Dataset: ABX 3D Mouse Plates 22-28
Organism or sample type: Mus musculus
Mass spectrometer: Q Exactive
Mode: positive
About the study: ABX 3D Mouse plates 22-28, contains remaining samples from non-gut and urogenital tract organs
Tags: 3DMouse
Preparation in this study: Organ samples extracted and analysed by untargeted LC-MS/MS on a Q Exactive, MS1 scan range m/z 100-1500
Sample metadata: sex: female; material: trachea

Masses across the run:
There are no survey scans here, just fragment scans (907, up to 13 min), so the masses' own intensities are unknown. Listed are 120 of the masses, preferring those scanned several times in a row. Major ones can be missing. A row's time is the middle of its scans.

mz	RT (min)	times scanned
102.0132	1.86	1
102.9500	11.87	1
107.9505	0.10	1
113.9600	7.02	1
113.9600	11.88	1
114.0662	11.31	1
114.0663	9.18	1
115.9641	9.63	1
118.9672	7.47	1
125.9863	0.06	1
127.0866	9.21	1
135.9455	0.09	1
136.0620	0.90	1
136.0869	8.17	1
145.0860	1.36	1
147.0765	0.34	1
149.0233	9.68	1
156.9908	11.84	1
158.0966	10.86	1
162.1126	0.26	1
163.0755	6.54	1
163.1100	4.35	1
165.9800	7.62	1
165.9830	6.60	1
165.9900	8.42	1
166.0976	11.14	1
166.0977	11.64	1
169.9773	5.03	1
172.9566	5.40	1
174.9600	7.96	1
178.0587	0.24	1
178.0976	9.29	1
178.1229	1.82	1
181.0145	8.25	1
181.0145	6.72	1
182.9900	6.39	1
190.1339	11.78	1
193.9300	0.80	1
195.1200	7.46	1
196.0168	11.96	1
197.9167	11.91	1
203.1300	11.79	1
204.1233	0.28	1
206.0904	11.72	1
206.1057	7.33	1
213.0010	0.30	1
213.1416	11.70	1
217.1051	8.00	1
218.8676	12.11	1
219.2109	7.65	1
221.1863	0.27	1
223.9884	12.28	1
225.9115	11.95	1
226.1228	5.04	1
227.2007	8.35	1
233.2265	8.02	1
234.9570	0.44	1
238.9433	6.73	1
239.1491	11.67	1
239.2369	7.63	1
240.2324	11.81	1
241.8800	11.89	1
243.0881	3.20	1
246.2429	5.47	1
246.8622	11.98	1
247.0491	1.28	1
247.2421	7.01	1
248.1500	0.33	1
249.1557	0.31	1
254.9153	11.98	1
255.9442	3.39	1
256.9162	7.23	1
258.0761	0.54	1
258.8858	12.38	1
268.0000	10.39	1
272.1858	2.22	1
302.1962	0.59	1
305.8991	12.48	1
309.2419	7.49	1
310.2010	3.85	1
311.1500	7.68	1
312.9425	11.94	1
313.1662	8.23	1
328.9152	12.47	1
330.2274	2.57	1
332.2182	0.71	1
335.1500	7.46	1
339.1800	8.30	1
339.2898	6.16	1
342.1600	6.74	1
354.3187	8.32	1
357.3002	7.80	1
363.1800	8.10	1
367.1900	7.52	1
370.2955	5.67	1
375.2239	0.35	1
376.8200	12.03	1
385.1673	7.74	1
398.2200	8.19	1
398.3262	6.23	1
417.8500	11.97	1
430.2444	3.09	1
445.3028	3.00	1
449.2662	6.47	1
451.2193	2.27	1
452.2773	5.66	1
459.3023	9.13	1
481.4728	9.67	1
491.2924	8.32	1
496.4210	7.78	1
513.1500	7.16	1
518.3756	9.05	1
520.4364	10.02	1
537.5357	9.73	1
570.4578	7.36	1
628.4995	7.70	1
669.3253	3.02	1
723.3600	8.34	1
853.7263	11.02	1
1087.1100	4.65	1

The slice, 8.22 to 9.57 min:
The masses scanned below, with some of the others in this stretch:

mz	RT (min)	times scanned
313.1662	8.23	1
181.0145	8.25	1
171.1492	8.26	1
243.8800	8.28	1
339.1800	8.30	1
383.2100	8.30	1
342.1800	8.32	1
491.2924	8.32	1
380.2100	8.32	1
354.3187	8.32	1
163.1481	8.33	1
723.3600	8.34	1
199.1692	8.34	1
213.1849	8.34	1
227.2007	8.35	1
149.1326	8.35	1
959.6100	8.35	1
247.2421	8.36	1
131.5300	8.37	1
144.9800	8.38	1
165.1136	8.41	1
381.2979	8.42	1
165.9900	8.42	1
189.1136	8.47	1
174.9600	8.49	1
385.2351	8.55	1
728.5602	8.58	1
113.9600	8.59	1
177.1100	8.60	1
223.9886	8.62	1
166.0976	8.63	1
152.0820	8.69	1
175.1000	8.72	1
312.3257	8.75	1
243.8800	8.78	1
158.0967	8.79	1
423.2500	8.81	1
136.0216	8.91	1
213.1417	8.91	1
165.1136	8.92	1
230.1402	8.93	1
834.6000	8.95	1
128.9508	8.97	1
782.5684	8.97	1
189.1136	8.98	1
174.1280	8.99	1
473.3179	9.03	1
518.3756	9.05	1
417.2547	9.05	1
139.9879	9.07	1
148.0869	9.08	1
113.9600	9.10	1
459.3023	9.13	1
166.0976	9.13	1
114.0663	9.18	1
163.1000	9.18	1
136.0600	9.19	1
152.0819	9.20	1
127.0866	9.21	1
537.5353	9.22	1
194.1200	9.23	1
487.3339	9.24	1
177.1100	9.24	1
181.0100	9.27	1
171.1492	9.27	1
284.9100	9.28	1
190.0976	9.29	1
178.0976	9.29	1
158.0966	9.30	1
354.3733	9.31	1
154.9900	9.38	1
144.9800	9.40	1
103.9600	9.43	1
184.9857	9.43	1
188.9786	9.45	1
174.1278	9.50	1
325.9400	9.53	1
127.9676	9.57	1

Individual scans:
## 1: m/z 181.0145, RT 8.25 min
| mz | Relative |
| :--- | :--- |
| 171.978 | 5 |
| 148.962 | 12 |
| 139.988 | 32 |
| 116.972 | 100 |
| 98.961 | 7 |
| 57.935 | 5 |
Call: Likely inorganic or metal-containing ion.

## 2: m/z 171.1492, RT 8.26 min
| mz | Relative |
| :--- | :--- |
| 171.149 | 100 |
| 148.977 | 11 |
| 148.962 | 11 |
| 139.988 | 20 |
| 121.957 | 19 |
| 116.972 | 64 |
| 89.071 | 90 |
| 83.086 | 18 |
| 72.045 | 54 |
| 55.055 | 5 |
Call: Ion C9H19N2O+, likely [M+H]+ of C9H18N2O; structure open.
Assigned peaks:
- 171.149 C9H19N2O+ precursor
- 89.071 C3H9N2O+ (loss of C6H10)
- 83.086 C6H11+ (loss of C3H8N2O)
- 72.045 C3H6NO+ (loss of C6H13N)
- 55.055 C4H7+
Ranked candidates for C9H18N2O [M+H]+:
- 34% 3-Cyclohexyl-1,1-dimethylurea, CN(C)C(=O)NC1CCCCC1
- 4% 1-Cyclohexyl-3-ethylurea, CCNC(=O)NC1CCCCC1
- 62% other

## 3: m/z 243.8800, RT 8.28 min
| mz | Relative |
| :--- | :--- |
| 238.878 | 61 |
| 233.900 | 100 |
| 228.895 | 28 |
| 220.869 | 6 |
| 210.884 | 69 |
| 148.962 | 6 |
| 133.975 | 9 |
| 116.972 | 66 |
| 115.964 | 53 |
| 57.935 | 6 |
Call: Likely inorganic or metal-containing ion.

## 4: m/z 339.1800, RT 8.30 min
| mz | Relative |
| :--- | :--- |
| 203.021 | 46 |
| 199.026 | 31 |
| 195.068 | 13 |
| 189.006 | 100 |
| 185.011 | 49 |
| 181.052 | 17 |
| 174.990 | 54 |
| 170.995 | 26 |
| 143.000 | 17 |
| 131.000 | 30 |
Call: Likely metal adduct ion.

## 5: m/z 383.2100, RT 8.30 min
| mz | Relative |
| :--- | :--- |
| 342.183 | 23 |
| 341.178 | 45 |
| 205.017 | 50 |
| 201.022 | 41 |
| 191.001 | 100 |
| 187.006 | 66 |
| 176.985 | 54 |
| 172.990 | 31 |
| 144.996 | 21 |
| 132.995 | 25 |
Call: Formula candidates: C17H35O7S+ 0.75. The first would be C17H34O7S as [M+H]+. If C17H35O7S+: assigned product ions: 205.017 C7H9O5S+, 201.022 C8H9O4S+, 191.001 C6H7O5S+, 187.006 C7H7O4S+, 176.985 C5H5O5S+, 172.990 C6H5O4S+, 144.996 C5H5O3S+, 132.995 C4H5O3S+.

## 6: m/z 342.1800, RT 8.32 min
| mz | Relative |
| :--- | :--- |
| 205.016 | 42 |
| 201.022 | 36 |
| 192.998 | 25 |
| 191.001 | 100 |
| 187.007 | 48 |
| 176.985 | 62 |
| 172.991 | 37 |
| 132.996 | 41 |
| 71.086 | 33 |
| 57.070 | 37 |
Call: Reads as calcium adduct ion (CaC13H31N2O4Na+).

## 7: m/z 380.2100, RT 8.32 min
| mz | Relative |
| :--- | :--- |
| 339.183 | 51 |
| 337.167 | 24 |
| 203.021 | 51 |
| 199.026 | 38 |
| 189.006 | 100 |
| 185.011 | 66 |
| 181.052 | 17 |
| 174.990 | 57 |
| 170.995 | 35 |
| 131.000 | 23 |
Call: Likely metal adduct ion.

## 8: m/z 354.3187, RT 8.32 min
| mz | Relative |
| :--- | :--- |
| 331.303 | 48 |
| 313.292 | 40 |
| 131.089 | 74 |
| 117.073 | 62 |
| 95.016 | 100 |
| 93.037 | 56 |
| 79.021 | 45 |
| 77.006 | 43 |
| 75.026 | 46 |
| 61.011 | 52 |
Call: Not annotated.

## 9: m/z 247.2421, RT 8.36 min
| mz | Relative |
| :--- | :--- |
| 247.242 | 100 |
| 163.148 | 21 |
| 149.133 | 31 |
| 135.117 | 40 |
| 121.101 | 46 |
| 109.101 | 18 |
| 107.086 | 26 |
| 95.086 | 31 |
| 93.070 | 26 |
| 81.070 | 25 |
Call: The ion is C18H31+.
Assigned peaks:
- 247.242 C18H31+ precursor
- 163.148 C12H19+ (loss of C6H12)
- 149.133 C11H17+ (loss of C7H14)
- 135.117 C10H15+
- 121.101 C9H13+
- 109.101 C8H13+
- 107.086 C8H11+
- 95.086 C7H11+
- 93.070 C7H9+
- 81.070 C6H9+

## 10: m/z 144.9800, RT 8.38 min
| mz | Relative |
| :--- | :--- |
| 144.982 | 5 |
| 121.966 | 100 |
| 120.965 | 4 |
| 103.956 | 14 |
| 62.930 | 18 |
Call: Likely inorganic or metal-containing ion. A better scan would help confirm this.

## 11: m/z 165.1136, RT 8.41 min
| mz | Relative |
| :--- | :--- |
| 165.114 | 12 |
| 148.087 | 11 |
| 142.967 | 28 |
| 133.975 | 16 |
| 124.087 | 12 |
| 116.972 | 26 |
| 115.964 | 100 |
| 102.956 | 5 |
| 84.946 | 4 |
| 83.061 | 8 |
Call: The ion is C8H13N4+. A better scan would help confirm this. Some main peaks are unassigned, so the spectrum may be mixed.

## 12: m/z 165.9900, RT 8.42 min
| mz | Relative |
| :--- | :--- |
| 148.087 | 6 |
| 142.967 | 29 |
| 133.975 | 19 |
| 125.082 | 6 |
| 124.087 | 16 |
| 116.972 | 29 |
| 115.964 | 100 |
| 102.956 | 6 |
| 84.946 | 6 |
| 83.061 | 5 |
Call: Likely inorganic or metal-containing ion.

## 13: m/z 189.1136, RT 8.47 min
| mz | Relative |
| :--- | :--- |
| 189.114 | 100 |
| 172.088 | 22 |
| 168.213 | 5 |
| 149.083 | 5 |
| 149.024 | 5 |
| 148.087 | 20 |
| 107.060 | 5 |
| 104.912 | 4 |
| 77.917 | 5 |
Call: The ion is C10H13N4+.
Assigned peaks:
- 189.114 C10H13N4+ precursor
- 172.088 C10H10N3+ (loss of NH3)
- 149.083 C7H9N4+ (loss of C3H4)
- 148.087 C8H10N3+ (loss of C2H3N)
- 107.060 C6H7N2+ (loss of C4H6N2)

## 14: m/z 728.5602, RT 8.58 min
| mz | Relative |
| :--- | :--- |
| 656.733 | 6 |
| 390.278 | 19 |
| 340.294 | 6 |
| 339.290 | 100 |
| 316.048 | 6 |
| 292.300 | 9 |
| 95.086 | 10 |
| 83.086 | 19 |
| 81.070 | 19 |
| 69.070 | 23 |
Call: The ion is C41H79NO7P+.
Assigned peaks:
- 390.278 C20H41NO4P+
- 339.290 C21H39O3+
- 292.300 C20H38N+
- 95.086 C7H11+
- 83.086 C6H11+
- 81.070 C6H9+
- 69.070 C5H9+

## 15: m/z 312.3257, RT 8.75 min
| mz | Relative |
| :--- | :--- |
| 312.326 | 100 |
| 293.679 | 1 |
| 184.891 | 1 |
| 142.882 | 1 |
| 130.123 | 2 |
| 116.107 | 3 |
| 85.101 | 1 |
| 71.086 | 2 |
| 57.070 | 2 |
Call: Ion C20H42NO+, likely [M+H]+ of C20H41NO; structure open.
Assigned peaks:
- 312.326 C20H42NO+ precursor
- 130.123 C7H16NO+
- 116.107 C6H14NO+
- 85.101 C6H13+
- 71.086 C5H11+
- 57.070 C4H9+
Ranked candidates for C20H41NO [M+H]+:
- 42% 2,6-dimethyl-4-tetradecylmorpholine, CCCCCCCCCCCCCCN1CC(C)OC(C)C1
- 4% N,N-dimethyloctadecanamide, CCCCCCCCCCCCCCCCCC(=O)N(C)C
- 4% Icosanamide, CCCCCCCCCCCCCCCCCCCC(N)=O
- 50% other

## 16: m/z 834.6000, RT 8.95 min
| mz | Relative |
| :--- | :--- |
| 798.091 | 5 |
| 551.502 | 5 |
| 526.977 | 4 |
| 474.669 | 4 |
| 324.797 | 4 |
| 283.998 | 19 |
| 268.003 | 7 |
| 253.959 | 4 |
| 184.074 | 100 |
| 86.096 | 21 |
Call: Level 3: PC 40:6 | C48H84NO8P | [M+H]+.
Assigned peaks:
- 184.074 C5H15NO4P+
- 86.096 C5H12N+

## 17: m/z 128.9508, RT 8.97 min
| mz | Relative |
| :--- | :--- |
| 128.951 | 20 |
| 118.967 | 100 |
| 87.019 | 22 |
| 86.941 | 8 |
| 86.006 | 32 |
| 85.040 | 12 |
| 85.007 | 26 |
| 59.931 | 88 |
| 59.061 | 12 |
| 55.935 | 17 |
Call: Likely inorganic or metal-containing ion.

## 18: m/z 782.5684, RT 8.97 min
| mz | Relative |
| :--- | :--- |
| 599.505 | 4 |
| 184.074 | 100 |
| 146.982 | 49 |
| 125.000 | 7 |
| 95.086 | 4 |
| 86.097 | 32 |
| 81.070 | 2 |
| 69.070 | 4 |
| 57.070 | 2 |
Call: The ion is C42H82NNaO8P+.
Assigned peaks:
- 599.505 C39H67O4+
- 146.982 C2H5NaO4P+
- 86.097 C5H12N+

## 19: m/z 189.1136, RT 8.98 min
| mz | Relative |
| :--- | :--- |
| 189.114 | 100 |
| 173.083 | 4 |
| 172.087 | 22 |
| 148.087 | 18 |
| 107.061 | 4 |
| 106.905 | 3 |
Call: The ion is C10H13N4+.
Assigned peaks:
- 189.114 C10H13N4+ precursor
- 173.083 C9H9N4+ (loss of CH4)
- 172.087 C10H10N3+ (loss of NH3)
- 148.087 C8H10N3+ (loss of C2H3N)
- 107.061 C6H7N2+ (loss of C4H6N2)

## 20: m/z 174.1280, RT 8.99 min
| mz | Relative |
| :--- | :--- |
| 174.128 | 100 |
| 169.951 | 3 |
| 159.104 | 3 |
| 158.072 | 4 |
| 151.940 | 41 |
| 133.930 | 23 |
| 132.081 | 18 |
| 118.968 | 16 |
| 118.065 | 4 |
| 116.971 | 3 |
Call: The ion is C12H16N+. A better scan would help confirm this.

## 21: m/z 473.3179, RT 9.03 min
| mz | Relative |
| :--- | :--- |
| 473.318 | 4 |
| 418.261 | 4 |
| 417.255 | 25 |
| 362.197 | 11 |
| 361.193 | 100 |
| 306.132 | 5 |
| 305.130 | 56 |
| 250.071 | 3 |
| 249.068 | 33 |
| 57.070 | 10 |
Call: Ion C29H46O3P+, likely [M+H]+ of C29H45O3P; structure open. Class: Benzene and substituted derivatives.
Assigned peaks:
- 473.318 C29H46O3P+ precursor
- 417.255 C25H38O3P+ (loss of C4H8)
- 361.193 C21H30O3P+
- 305.130 C17H22O3P+
- 249.068 C13H14O3P+
- 57.070 C4H9+
Ranked candidates for C29H45O3P [M+H]+:
- 25% CC(C)(C)c1ccc(OP(C)(=O)Oc2ccc(C(C)(C)C)cc2C(C)(C)C)c(C(C)(C)C)c1
- 14% bis(2,4-ditert-butylphenyl) methyl phosphite, COP(Oc1ccc(C(C)(C)C)cc1C(C)(C)C)Oc1ccc(C(C)(C)C)cc1C(C)(C)C
- 11% Cc1cc(C(C)(C)C)c(OP(O)Oc2ccc(C(C)(C)C)cc2C(C)(C)C)c(C(C)(C)C)c1
- 50% other

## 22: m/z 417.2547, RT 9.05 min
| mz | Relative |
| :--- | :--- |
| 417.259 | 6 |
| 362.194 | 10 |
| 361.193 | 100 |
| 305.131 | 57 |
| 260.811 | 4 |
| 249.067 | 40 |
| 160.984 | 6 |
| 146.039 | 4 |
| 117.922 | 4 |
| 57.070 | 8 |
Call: Ion C25H38O3P+, likely [M+H]+ of C25H37O3P; structure open.
Assigned peaks:
- 417.259 C25H38O3P+ precursor
- 361.193 C21H30O3P+ (loss of C4H8)
- 305.131 C17H22O3P+
- 249.067 C13H14O3P+
- 57.070 C4H9+
Ranked candidates for C25H37O3P [M+H]+:
- 8% CC(C)(C)c1ccc(OP(C)(=O)Oc2ccc(C(C)(C)C)cc2C(C)(C)C)cc1 (in silico)
- 5% Cc1ccc(OP(O)Oc2ccc(C(C)(C)C)cc2C(C)(C)C)c(C(C)(C)C)c1
- 4% Cc1cc(C(C)(C)C)ccc1OP(O)Oc1ccc(C(C)(C)C)cc1C(C)(C)C
- 83% other

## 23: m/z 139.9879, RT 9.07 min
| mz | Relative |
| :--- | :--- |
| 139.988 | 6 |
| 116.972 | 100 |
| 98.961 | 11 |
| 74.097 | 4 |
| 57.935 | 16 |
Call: Likely inorganic or metal-containing ion. A better scan would help confirm this.

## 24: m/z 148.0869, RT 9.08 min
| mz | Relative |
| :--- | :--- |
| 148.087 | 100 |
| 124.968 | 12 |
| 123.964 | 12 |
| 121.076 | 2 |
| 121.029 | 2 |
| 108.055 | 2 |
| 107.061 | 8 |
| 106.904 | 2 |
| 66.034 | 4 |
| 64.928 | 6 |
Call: The ion is C8H10N3+.

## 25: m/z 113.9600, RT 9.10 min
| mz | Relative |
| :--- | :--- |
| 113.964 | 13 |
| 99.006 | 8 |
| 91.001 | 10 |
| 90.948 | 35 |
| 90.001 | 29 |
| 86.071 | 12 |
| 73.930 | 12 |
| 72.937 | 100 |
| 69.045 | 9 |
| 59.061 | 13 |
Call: Likely inorganic or metal-containing ion. A better scan would help confirm this.

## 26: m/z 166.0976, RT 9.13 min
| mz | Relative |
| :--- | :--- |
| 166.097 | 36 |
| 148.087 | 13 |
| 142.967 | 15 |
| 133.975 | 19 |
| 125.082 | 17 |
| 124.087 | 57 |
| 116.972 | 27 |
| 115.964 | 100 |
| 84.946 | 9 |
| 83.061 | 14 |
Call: Ion formula probably C8H12N3O+. A better scan would help confirm this. Some main peaks are unassigned, so the spectrum may be mixed.

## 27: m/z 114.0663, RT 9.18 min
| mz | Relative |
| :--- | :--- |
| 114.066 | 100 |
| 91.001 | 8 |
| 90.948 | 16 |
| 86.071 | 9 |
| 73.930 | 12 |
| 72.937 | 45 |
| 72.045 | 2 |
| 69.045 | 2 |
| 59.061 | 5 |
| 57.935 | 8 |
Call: The ion is C4H8N3O+.

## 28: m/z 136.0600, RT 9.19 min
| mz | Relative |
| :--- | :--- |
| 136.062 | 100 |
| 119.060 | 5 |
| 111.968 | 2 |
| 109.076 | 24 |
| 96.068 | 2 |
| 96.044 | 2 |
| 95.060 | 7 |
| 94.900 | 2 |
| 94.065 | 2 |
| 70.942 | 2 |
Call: Not annotated.

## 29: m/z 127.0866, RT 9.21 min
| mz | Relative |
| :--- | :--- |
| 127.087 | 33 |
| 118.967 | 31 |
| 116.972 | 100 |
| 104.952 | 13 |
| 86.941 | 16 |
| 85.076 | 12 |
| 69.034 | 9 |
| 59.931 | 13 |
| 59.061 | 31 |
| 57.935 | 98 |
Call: Ion C6H11N2O+, likely [M+H]+ of C6H10N2O; structure open. Some main peaks are unassigned, so the spectrum may be mixed.

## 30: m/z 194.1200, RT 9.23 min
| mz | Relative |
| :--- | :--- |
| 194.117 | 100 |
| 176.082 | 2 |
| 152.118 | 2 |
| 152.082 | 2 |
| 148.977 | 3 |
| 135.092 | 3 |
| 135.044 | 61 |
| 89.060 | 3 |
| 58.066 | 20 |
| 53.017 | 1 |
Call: Ion C11H16NO2+, likely [M+H]+ of C11H15NO2; structure open.
Assigned peaks:
- 194.117 C11H16NO2+ precursor
- 135.044 C8H7O2+ (loss of C3H9N)
- 58.066 C3H8N+

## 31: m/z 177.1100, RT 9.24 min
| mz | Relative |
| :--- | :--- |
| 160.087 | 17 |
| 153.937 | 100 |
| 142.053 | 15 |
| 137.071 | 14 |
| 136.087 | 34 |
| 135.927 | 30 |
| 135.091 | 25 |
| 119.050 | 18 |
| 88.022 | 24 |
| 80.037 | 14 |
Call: No confident match or formula.

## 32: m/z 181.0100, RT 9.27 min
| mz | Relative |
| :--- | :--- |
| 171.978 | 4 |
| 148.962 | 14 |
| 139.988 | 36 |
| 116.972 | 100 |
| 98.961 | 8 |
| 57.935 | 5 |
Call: Likely inorganic or metal-containing ion.

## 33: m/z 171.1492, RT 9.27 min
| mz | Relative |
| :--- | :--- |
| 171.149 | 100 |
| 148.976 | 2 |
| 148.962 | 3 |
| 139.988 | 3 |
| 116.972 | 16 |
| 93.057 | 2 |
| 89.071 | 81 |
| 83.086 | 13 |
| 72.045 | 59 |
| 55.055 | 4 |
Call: [M+H]+ of C9H18N2O; best candidate, uncertain: 3-Cyclohexyl-1,1-dimethylurea, CN(C)C(=O)NC1CCCCC1.
Assigned peaks:
- 171.149 C9H19N2O+ precursor
- 89.071 C3H9N2O+ (loss of C6H10)
- 83.086 C6H11+ (loss of C3H8N2O)
- 72.045 C3H6NO+ (loss of C6H13N)
- 55.055 C4H7+
Ranked candidates for C9H18N2O [M+H]+:
- 58% 3-Cyclohexyl-1,1-dimethylurea, CN(C)C(=O)NC1CCCCC1
- 42% other

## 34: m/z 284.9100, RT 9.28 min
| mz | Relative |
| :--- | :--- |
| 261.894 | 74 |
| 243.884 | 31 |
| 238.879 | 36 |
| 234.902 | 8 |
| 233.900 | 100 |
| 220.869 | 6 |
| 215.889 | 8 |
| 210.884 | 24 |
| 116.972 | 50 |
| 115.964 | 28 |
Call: Likely inorganic or metal-containing ion.

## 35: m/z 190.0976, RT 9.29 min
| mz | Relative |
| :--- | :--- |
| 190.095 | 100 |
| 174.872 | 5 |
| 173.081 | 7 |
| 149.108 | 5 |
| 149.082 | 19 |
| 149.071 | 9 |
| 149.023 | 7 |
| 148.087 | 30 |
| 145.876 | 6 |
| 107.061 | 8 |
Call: Precursor loses C2H2O to 148.087. Small ions: 149.082 C7H9N4+, 148.087 C8H10N3+, 107.061 C6H7N2+.

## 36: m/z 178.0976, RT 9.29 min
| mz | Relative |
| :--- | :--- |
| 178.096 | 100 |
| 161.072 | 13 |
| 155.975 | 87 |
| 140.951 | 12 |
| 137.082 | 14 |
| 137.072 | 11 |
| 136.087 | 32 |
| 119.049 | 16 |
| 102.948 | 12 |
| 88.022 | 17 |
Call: Precursor loses NH3 to 161.072, C2H2O to 136.087. Small ions: 137.082 C6H9N4+, 137.072 C7H9N2O+, 136.087 C7H10N3+.

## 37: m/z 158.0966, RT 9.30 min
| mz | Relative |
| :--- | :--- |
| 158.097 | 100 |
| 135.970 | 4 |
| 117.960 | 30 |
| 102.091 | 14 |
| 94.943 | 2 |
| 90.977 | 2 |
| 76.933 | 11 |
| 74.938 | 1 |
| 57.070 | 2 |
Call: Likely inorganic or metal-containing ion.

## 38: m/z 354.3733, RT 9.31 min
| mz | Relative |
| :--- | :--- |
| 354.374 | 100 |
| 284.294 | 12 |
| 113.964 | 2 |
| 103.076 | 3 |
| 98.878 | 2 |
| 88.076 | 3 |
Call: [M+H]+ of C23H47NO; probably amylamine-C18:0, CCCCCCCCCCCCCCCCCC(=O)NCCCCC or a near isomer.
Assigned peaks:
- 354.374 C23H48NO+ precursor
- 284.294 C18H38NO+ (loss of C5H10)
- 88.076 C4H10NO+
Ranked candidates for C23H47NO [M+H]+:
- 4% amylamine-C18:0, CCCCCCCCCCCCCCCCCC(=O)NCCCCC
- 3% N-(3-methylbutyl)octadecanamide, CCCCCCCCCCCCCCCCCC(=O)NCCC(C)C
- 3% CCCCCCCCCCCCCCCCCC(=O)NCC(C)CC (in silico)
- 90% other

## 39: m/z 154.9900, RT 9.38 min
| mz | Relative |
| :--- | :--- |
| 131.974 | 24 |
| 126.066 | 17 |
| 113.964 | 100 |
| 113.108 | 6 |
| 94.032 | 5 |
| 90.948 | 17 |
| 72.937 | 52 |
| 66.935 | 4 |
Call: Likely inorganic or metal-containing ion.

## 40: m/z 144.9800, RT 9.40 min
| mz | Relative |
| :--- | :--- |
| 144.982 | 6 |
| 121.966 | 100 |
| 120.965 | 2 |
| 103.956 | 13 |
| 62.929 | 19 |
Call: Likely inorganic or metal-containing ion. A better scan would help confirm this.

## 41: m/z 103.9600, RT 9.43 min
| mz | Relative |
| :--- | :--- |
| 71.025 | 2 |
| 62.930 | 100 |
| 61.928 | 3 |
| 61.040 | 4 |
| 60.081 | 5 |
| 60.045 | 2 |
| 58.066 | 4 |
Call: Likely inorganic or metal-containing ion.

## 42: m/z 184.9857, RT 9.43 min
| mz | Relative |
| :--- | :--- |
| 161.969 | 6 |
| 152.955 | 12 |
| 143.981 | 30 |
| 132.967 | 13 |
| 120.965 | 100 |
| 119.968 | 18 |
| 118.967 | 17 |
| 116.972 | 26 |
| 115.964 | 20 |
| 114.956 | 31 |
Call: Likely inorganic or metal-containing ion.

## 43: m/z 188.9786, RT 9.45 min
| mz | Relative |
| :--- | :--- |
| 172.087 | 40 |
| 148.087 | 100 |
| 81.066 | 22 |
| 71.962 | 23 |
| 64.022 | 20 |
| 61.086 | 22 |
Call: Likely inorganic or metal-containing ion. A better scan would help confirm this.

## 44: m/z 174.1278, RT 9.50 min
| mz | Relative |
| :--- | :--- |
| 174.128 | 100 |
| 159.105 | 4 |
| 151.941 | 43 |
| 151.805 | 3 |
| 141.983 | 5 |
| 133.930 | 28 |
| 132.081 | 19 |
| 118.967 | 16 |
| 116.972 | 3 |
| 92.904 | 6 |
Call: The ion is C12H16N+. A better scan would help confirm this.

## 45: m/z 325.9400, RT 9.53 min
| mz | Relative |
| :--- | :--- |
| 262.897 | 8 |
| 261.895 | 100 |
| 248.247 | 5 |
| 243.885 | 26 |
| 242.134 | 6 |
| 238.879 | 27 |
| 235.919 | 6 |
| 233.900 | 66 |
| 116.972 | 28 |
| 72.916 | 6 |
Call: Likely inorganic or metal-containing ion.

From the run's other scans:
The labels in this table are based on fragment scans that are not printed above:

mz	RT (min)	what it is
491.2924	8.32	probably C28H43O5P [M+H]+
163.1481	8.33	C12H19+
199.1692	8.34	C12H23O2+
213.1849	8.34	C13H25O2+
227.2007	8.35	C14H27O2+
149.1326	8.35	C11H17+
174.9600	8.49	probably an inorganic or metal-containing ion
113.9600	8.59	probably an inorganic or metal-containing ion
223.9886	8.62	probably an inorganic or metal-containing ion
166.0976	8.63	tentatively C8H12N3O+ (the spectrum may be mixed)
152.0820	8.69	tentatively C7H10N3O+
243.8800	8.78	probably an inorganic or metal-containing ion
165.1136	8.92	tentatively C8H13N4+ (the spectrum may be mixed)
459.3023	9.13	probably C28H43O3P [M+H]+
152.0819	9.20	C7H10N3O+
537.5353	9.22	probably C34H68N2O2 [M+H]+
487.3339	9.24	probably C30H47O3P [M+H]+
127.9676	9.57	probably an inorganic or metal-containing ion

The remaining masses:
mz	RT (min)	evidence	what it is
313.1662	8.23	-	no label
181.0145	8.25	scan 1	probably an inorganic or metal-containing ion
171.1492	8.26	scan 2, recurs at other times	probably C9H18N2O [M+H]+ (perhaps background, or a peak's tail)
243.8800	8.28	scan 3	probably an inorganic or metal-containing ion
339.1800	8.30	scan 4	probably a metal adduct ion
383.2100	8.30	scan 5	no label
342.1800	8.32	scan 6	probably a calcium adduct ion
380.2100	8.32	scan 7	probably a metal adduct ion
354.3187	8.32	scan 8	no label
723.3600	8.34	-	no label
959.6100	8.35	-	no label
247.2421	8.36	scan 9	C18H31+
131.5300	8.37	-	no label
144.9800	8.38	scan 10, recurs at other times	probably an inorganic or metal-containing ion (perhaps background, or a peak's tail)
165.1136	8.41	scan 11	probably C8H13N4+ (the spectrum may be mixed)
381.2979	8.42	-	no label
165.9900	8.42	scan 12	probably an inorganic or metal-containing ion
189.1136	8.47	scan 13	C10H13N4+
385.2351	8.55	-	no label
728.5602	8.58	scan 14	C41H79NO7P+
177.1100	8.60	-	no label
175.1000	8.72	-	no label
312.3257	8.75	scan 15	probably C20H41NO [M+H]+
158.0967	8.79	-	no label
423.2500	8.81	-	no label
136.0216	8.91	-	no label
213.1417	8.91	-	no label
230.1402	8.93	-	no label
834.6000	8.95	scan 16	PC 40:6, C48H84NO8P [M+H]+
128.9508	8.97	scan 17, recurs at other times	probably an inorganic or metal-containing ion (perhaps background, or a peak's tail)
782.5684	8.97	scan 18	C42H82NNaO8P+
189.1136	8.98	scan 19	C10H13N4+
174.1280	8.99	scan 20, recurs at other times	probably C12H16N+ (perhaps background, or a peak's tail)
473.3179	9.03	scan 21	probably C29H45O3P [M+H]+
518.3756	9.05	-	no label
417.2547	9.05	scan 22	probably C25H37O3P [M+H]+
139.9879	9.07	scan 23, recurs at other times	probably an inorganic or metal-containing ion (perhaps background, or a peak's tail)
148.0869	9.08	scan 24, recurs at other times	probably C8H10N3+ (perhaps background, or a peak's tail)
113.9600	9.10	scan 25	probably an inorganic or metal-containing ion
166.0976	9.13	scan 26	tentatively C8H12N3O+ (the spectrum may be mixed)
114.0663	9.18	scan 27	probably C4H8N3O+
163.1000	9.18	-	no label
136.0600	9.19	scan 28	no label
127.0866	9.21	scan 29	probably C6H10N2O [M+H]+ (the spectrum may be mixed)
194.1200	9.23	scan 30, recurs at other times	probably C11H15NO2 [M+H]+ (perhaps background, or a peak's tail)
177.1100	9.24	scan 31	no label
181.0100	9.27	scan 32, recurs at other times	probably an inorganic or metal-containing ion (perhaps background, or a peak's tail)
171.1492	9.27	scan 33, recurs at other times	tentatively 3-Cyclohexyl-1,1-dimethylurea, C9H18N2O [M+H]+ (perhaps background, or a peak's tail)
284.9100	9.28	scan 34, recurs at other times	probably an inorganic or metal-containing ion (perhaps background, or a peak's tail)
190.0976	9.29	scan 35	no label
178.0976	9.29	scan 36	no label
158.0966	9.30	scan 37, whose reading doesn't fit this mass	no label
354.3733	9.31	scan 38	likely amylamine-C18:0 or an isomer, C23H47NO [M+H]+
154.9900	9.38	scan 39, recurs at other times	probably an inorganic or metal-containing ion (perhaps background, or a peak's tail)
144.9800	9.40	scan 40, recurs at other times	probably an inorganic or metal-containing ion (perhaps background, or a peak's tail)
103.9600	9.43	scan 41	probably an inorganic or metal-containing ion
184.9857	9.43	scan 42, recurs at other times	probably an inorganic or metal-containing ion (perhaps background, or a peak's tail)
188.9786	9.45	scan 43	probably an inorganic or metal-containing ion
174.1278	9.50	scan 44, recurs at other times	probably C12H16N+ (perhaps background, or a peak's tail)
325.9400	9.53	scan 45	probably an inorganic or metal-containing ion